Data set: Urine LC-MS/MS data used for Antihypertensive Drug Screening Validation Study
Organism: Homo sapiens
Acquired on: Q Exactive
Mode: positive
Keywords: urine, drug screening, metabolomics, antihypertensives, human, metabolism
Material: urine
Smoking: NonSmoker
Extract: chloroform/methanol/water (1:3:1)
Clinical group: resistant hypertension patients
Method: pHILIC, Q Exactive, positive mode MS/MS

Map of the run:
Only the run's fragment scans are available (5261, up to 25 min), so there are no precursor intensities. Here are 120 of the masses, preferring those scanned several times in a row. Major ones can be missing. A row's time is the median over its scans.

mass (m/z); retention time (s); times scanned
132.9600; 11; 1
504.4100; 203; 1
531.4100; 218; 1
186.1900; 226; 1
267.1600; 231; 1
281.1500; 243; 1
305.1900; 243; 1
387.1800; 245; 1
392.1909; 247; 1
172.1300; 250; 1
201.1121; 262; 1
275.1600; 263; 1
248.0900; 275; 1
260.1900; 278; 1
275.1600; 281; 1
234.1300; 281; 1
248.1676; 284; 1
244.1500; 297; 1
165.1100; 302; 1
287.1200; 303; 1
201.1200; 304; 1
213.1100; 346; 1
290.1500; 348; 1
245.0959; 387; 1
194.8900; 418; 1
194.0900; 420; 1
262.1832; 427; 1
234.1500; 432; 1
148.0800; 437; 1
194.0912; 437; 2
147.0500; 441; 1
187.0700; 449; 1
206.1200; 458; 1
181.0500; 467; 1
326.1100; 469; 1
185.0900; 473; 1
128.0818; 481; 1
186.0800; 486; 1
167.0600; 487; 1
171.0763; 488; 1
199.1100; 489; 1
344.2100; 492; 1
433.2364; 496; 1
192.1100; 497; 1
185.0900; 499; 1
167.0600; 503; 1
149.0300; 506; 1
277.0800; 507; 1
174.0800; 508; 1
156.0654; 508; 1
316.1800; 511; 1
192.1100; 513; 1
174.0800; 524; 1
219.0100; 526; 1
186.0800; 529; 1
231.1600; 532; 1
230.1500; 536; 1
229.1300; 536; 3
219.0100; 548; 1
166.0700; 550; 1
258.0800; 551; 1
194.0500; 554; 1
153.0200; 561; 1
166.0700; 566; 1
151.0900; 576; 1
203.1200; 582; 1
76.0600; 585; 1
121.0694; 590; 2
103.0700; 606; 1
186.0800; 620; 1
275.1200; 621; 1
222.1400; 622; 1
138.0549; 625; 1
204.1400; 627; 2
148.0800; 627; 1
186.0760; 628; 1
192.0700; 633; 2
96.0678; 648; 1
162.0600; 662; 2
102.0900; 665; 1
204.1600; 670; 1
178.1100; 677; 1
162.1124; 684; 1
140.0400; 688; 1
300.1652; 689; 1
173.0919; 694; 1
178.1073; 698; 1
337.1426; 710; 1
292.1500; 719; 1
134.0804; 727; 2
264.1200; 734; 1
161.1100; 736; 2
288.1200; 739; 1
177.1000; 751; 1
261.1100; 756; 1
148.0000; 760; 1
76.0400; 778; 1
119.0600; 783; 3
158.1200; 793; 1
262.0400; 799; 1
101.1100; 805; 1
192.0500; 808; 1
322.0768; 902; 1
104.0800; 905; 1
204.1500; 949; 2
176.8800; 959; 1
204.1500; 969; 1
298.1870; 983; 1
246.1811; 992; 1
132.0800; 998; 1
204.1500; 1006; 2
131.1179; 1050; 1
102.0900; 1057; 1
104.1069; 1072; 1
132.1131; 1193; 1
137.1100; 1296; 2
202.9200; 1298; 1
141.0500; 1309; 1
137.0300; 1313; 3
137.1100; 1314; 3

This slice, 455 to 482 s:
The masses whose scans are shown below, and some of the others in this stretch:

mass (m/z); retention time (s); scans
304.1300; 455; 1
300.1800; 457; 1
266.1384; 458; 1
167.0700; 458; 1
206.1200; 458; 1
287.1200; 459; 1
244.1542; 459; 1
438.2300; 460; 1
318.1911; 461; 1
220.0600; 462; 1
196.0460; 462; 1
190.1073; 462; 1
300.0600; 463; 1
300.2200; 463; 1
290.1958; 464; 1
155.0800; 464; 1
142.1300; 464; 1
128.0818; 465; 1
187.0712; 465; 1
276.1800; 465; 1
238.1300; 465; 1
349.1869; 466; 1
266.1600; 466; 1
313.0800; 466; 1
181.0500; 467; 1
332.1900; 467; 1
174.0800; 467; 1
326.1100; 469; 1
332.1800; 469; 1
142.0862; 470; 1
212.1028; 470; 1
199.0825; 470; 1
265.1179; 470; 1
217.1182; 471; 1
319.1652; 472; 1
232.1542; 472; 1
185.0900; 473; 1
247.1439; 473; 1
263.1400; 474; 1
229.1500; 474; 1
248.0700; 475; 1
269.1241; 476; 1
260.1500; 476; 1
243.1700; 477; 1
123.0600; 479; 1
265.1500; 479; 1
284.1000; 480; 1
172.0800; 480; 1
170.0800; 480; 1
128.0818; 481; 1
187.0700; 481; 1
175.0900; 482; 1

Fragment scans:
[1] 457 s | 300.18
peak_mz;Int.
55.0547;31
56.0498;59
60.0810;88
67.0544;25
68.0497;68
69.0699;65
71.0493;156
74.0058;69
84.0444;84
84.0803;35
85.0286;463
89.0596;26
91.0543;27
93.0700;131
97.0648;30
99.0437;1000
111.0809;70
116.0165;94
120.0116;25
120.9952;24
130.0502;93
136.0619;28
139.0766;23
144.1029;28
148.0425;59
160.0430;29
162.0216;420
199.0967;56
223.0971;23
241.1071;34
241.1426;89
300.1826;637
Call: CAR 8:2;O, C15H25NO5, [M+H]+; acylcarnitine by its class-specific fragments. The places of the oxygens and of any double bond are not determined.
Peaks: m/z 56.0498 C3H6N+ | m/z 60.0810 C3H10N+ | m/z 68.0497 C4H6N+ | m/z 69.0699 C5H9+ | m/z 71.0493 C4H7O+ | m/z 84.0444 C4H6NO+ | m/z 85.0286 C4H5O2+ | m/z 93.0700 C7H9+ | m/z 99.0437 C5H7O2+ | m/z 111.0809 C7H11O+ | m/z 130.0502 C5H8NO3+ | m/z 199.0967 C10H15O4+ | m/z 241.1426 C13H21O4+ (C2H5NO lost) | m/z 300.1826 C15H26NO5+ (precursor)

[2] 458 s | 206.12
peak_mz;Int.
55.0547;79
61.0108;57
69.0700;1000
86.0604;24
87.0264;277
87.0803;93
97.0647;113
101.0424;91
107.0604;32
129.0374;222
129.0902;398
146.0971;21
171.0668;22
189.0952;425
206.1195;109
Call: Low-mass fragments fit 87.0803 C5H11O+, 69.0700 C5H9+, 55.0547 C4H7+.

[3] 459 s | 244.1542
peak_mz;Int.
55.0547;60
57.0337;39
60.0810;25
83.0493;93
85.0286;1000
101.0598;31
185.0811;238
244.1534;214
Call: CAR 5:1, C12H22NO4, [M]+ (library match). The chain is known only by its carbons and double bonds. Compound class: acylcarnitine.
Peaks: m/z 55.0547 C4H7+ | m/z 57.0337 C3H5O+ | m/z 60.0810 C3H10N+ | m/z 83.0493 C5H7O+ | m/z 85.0286 C4H5O2+ | m/z 101.0598 C5H9O2+ | m/z 185.0811 C9H13O4+ (C3H9N lost) | m/z 244.1534 C12H22NO4+ (precursor)

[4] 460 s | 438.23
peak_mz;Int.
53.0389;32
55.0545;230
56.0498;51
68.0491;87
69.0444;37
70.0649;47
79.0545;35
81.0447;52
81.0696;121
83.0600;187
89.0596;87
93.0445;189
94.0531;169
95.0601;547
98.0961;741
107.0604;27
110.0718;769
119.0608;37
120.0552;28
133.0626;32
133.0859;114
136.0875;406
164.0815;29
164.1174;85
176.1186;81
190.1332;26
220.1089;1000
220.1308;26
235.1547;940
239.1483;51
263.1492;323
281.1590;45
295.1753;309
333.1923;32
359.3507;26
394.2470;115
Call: Low-mass fragments fit 133.0859 C6H13O3+, 98.0961 C6H12N+, 95.0601 C5H7N2+, 93.0445 C5H5N2+, 89.0596 C4H9O2+, 83.0600 C4H7N2+, 81.0696 C6H9+, 81.0447 C4H5N2+, 68.0491 C4H6N+, 56.0498 C3H6N+, 55.0545 C4H7+.

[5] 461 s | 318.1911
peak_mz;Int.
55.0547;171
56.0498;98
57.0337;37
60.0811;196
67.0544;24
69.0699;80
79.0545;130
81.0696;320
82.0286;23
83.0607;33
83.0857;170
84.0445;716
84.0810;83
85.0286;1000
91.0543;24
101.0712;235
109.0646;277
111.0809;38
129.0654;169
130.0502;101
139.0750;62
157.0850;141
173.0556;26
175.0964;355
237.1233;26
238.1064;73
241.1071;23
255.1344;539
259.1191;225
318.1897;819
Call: acylcarnitine; CAR 8:1;O2; C15H27NO6; [M+H]+. Only the carbons, unsaturation and extra oxygens of the chain are known.
Peaks: m/z 55.0547 C4H7+ | m/z 56.0498 C3H6N+ | m/z 60.0811 C3H10N+ | m/z 69.0699 C5H9+ | m/z 79.0545 C6H7+ | m/z 81.0696 C6H9+ | m/z 83.0857 C6H11+ | m/z 84.0445 C4H6NO+ | m/z 84.0810 C5H10N+ | m/z 85.0286 C4H5O2+ | m/z 109.0646 C7H9O+ | m/z 130.0502 C5H8NO3+ | m/z 139.0750 C8H11O2+ | m/z 157.0850 C8H13O3+ | m/z 175.0964 C8H15O4+ | m/z 238.1064 C12H16NO4+ | m/z 318.1897 C15H28NO6+ (precursor)

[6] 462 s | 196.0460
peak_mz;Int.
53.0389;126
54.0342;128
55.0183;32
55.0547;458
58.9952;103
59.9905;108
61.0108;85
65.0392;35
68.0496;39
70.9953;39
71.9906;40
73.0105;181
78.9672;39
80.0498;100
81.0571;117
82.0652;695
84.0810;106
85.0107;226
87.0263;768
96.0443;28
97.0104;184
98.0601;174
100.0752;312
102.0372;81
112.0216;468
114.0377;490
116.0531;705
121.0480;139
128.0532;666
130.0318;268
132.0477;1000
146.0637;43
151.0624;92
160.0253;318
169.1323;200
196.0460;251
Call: No annotation.

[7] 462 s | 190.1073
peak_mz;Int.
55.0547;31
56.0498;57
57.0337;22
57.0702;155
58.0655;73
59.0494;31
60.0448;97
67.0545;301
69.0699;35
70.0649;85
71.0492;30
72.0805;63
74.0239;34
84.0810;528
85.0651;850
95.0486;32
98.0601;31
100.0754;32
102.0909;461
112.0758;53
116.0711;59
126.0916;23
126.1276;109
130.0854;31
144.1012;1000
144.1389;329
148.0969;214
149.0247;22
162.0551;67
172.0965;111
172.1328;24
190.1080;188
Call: Low-mass fragments fit 172.0965 C8H14NO3+, 148.0969 C6H14NO3+, 112.0758 C6H10NO+, 102.0909 C5H12NO+, 85.0651 C5H9O+, 84.0810 C5H10N+, 72.0805 C4H10N+, 70.0649 C4H8N+, 67.0545 C5H7+, 60.0448 C2H6NO+, 58.0655 C3H8N+, 57.0702 C4H9+, 56.0498 C3H6N+.

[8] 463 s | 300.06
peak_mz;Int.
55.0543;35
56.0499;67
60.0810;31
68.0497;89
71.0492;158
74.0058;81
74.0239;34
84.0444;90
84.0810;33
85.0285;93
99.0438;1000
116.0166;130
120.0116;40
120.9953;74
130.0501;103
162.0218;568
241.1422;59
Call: Low-mass fragments fit 130.0501 C5H8NO3+, 99.0438 C5H7O2+, 85.0285 C4H5O2+, 84.0444 C4H6NO+, 71.0492 C4H7O+, 68.0497 C4H6N+, 56.0499 C3H6N+.

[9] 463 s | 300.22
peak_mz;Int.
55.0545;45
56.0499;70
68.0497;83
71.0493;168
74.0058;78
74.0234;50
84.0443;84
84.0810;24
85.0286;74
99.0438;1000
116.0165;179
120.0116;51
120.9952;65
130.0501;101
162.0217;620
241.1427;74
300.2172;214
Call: Low-mass fragments fit 99.0438 C5H7O2+, 85.0286 C4H5O2+, 84.0443 C4H6NO+, 71.0493 C4H7O+, 68.0497 C4H6N+, 56.0499 C3H6N+.

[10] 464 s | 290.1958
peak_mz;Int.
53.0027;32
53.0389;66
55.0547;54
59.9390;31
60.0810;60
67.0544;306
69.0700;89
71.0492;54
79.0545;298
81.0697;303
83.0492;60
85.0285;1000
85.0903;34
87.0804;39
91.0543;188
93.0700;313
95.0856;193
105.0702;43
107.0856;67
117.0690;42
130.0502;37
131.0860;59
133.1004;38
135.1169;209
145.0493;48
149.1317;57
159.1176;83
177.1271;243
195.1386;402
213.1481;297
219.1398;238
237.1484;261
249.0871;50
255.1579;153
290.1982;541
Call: Lipid: CAR 7:0;O (C14H27NO5, [M+H]+).
Peaks: m/z 53.0389 C4H5+ | m/z 55.0547 C4H7+ | m/z 60.0810 C3H10N+ | m/z 67.0544 C5H7+ | m/z 69.0700 C5H9+ | m/z 71.0492 C4H7O+ | m/z 79.0545 C6H7+ | m/z 81.0697 C6H9+ | m/z 83.0492 C5H7O+ | m/z 85.0285 C4H5O2+ | m/z 91.0543 C7H7+ | m/z 93.0700 C7H9+ | m/z 95.0856 C7H11+ | m/z 105.0702 C8H9+ | m/z 107.0856 C8H11+ | m/z 117.0690 C9H9+ | m/z 131.0860 C10H11+ | m/z 135.1169 C10H15+ | m/z 145.0493 C6H9O4+ | m/z 149.1317 C11H17+ | m/z 159.1176 C12H15+ | m/z 177.1271 C12H17O+ | m/z 195.1386 C12H19O2+ | m/z 213.1481 C12H21O3+ (C2H7NO2 lost) | m/z 237.1484 C14H21O3+ (2 H2O + NH3 lost) | m/z 290.1982 C14H28NO5+ (precursor)

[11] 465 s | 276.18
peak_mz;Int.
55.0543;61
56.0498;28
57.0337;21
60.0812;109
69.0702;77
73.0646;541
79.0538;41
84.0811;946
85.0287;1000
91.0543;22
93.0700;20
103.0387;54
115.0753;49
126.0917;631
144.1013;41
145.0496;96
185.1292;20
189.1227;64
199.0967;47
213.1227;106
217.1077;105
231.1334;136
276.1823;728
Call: Level 3: CAR 6:0;O | C13H25NO5 | [M+H]+.
Peaks: m/z 55.0543 C4H7+ | m/z 60.0812 C3H10N+ | m/z 69.0702 C5H9+ | m/z 73.0646 C4H9O+ | m/z 79.0538 C6H7+ | m/z 84.0811 C5H10N+ | m/z 85.0287 C4H5O2+ | m/z 103.0387 C4H7O3+ | m/z 115.0753 C6H11O2+ | m/z 126.0917 C7H12NO+ | m/z 144.1013 C7H14NO2+ | m/z 145.0496 C6H9O4+ | m/z 199.0967 C10H15O4+ | m/z 217.1077 C10H17O5+ (C3H9N lost) | m/z 276.1823 C13H26NO5+ (precursor)

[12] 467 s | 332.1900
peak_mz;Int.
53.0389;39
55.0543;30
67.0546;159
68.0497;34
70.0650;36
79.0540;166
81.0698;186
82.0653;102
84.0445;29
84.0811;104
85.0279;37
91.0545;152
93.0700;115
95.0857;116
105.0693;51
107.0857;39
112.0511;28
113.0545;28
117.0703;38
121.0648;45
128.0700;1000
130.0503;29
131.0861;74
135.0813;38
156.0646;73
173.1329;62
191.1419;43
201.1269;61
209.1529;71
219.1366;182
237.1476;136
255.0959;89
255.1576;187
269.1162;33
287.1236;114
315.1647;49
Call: Low-mass fragments fit 173.1329 C13H17+, 95.0857 C7H11+, 93.0700 C7H9+, 91.0545 C7H7+, 84.0811 C5H10N+, 82.0653 C5H8N+, 81.0698 C6H9+, 79.0540 C6H7+, 67.0546 C5H7+.

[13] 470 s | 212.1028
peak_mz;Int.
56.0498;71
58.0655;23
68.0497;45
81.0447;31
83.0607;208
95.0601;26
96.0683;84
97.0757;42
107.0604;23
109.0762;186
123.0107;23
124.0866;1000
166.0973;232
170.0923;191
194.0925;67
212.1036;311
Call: Formula C9H13N3O3, ion [M+H]+. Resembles N-Acetyl-3-methylhistidine (OC(=O)C(Cc1cncn1C)NC(C)=O) but not peak for peak; possibly an isomer. Class: Carboxylic acids and derivatives.
Peaks: m/z 83.0607 C4H7N2+ | m/z 95.0601 C5H7N2+ | m/z 97.0757 C5H9N2+ | m/z 109.0762 C6H9N2+ | m/z 124.0866 C6H10N3+ (C3H4O3 lost) | m/z 166.0973 C8H12N3O+ (CH2O2 lost) | m/z 170.0923 C7H12N3O2+ (C2H2O lost) | m/z 194.0925 C9H12N3O2+ (H2O lost) | m/z 212.1036 C9H14N3O3+ (precursor)

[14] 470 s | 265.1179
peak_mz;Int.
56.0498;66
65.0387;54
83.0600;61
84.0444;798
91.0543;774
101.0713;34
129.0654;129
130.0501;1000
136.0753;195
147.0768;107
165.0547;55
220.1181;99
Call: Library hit: Phenylacetylglutamine; C13H16N2O4; [M+H]+; NC(=O)CCC(NC(=O)Cc1ccccc1)C(=O)O. A positional isomer or stereoisomer could give the same spectrum. Class: Organic acids and derivatives > Carboxylic acids and derivatives.
Peaks: m/z 56.0498 C3H6N+ | m/z 83.0600 C4H7N2+ | m/z 84.0444 C4H6NO+ | m/z 91.0543 C7H7+ benzyl/tropylium | m/z 101.0713 C4H9N2O+ | m/z 129.0654 C5H9N2O2+ | m/z 130.0501 C5H8NO3+ (*C(CCC(N)=O)C(=O)O) | m/z 136.0753 C8H10NO+ (*NC(=O)Cc1ccccc1) | m/z 147.0768 C5H11N2O3+ (*NC(CCC(N)=O)C(=O)O)

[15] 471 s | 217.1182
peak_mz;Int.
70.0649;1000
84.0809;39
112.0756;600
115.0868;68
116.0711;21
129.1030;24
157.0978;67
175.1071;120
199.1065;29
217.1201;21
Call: [M+H]+ of 2,5-Bis(acetylamino)pentanoic acid (C9H16N2O4); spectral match. CC(=O)NCCCC(NC(C)=O)C(=O)O. Class: Organic acids and derivatives / Carboxylic acids and derivatives.
Peaks: m/z 70.0649 C4H8N+ | m/z 84.0809 C5H10N+ | m/z 112.0756 C6H10NO+ | m/z 115.0868 C5H11N2O+ | m/z 116.0711 C5H10NO2+ | m/z 129.1030 C6H13N2O+ (C3H4O3 lost) | m/z 157.0978 C7H13N2O2+ (C2H4O2 lost) | m/z 175.1071 C7H15N2O3+ (C2H2O lost) | m/z 217.1201 C9H17N2O4+ (precursor)

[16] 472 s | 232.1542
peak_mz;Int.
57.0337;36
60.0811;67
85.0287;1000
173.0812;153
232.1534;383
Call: [M]+ of CAR 4:0, C11H22NO4; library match, given at the level the spectrum supports. Belongs to acylcarnitine.
Peaks: m/z 57.0337 C3H5O+ | m/z 60.0811 C3H10N+ | m/z 85.0287 C4H5O2+ | m/z 173.0812 C8H13O4+ (C3H9N lost) | m/z 232.1534 C11H22NO4+ (precursor)

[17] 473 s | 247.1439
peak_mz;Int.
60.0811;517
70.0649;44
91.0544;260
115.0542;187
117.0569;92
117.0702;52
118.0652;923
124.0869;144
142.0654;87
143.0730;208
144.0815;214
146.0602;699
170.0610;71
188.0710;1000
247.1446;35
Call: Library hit: Hypaphorine; C14H19N2O2; [M]+; C[N+](C)(C)C(Cc1c[nH]c2ccccc12)C(=O)O. Belongs to Organic acids and derivatives > Carboxylic acids and derivatives.
Peaks: m/z 60.0811 C3H10N+ protonated trimethylamine | m/z 91.0544 C7H7+ | m/z 115.0542 C9H7+ | m/z 117.0702 C9H9+ | m/z 118.0652 C8H8N+ (*c1c[nH]c2ccccc12) | m/z 142.0654 C10H8N+ | m/z 143.0730 C10H9N+• | m/z 144.0815 C10H10N+ | m/z 146.0602 C9H8NO+ | m/z 170.0610 C11H8NO+ | m/z 188.0710 C11H10NO2+ (*C(Cc1c[nH]c2ccccc12)C(=O)O) | m/z 247.1446 C14H19N2O2+ (precursor)

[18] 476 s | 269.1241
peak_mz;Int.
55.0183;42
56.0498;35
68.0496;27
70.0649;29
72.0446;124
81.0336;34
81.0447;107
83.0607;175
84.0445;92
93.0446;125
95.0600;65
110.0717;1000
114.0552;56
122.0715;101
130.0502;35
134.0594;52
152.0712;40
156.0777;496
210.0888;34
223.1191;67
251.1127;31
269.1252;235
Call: C11H16N4O4, seen as [M+H]+. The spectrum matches N-Acetyl-L-carnosine, CC(=O)NCCC(=O)NC(Cc1cnc[nH]1)C(=O)O (MSI level 2). Class: Organic acids and derivatives > Peptidomimetics.
Peaks: m/z 55.0183 C3H3O+ | m/z 56.0498 C3H6N+ | m/z 68.0496 C4H6N+ | m/z 72.0446 C3H6NO+ | m/z 81.0447 C4H5N2+ (*Cc1cnc[nH]1) | m/z 83.0607 C4H7N2+ (*Cc1cnc[nH]1) | m/z 93.0446 C5H5N2+ | m/z 95.0600 C5H7N2+ | m/z 110.0717 C5H8N3+ histidine immonium | m/z 114.0552 C5H8NO2+ (*C(=O)CCNC(C)=O) | m/z 122.0715 C6H8N3+ | m/z 156.0777 C6H10N3O2+ (*NC(Cc1cnc[nH]1)C(=O)O) | m/z 223.1191 C10H15N4O2+ (CH2O2 lost) | m/z 269.1252 C11H17N4O4+ (precursor)

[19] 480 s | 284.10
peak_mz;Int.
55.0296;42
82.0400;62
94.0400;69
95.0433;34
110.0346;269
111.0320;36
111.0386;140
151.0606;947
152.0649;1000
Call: Low-mass fragments fit 110.0346 C4H4N3O+, 94.0400 C4H4N3+, 82.0400 C3H4N3+.

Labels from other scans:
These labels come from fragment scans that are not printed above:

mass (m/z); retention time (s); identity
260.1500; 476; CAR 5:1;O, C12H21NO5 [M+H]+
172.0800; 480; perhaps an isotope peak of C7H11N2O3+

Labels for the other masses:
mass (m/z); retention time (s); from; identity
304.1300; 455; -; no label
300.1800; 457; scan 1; CAR 8:2;O, C15H25NO5 [M+H]+
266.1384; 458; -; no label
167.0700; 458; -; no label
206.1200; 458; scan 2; no label
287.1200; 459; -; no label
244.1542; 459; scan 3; putatively CAR 5:1, C12H22NO4 [M]+
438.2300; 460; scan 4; no label
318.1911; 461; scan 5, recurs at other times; CAR 8:1;O2, C15H27NO6 [M+H]+ (perhaps background, or a peak's tail)
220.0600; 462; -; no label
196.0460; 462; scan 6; no label
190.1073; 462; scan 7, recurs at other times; no label (perhaps background, or a peak's tail)
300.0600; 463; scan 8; no label
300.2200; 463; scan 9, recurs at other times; no label (perhaps background, or a peak's tail)
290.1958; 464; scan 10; CAR 7:0;O, C14H27NO5 [M+H]+
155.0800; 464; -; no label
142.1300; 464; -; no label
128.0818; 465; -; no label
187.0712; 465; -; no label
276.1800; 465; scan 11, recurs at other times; CAR 6:0;O, C13H25NO5 [M+H]+ (perhaps background, or a peak's tail)
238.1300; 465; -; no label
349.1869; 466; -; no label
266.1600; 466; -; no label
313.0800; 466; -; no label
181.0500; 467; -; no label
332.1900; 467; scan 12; no label
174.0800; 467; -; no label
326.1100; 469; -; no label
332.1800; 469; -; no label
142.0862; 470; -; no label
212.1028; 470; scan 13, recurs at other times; tentatively N-Acetyl-3-methylhistidine or an isomer, C9H13N3O3 [M+H]+ (perhaps background, or a peak's tail)
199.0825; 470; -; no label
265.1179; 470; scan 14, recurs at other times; putatively Phenylacetylglutamine, C13H16N2O4 [M+H]+ (perhaps background, or a peak's tail)
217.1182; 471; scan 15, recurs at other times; putatively 2,5-Bis(acetylamino)pentanoic acid, C9H16N2O4 [M+H]+ (perhaps background, or a peak's tail)
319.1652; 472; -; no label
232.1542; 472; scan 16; putatively CAR 4:0, C11H22NO4 [M]+
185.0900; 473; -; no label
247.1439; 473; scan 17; putatively Hypaphorine, C14H19N2O2 [M]+
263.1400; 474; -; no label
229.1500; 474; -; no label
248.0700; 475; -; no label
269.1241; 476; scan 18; putatively N-Acetyl-L-carnosine, C11H16N4O4 [M+H]+
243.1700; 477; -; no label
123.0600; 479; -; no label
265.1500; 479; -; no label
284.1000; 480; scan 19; no label
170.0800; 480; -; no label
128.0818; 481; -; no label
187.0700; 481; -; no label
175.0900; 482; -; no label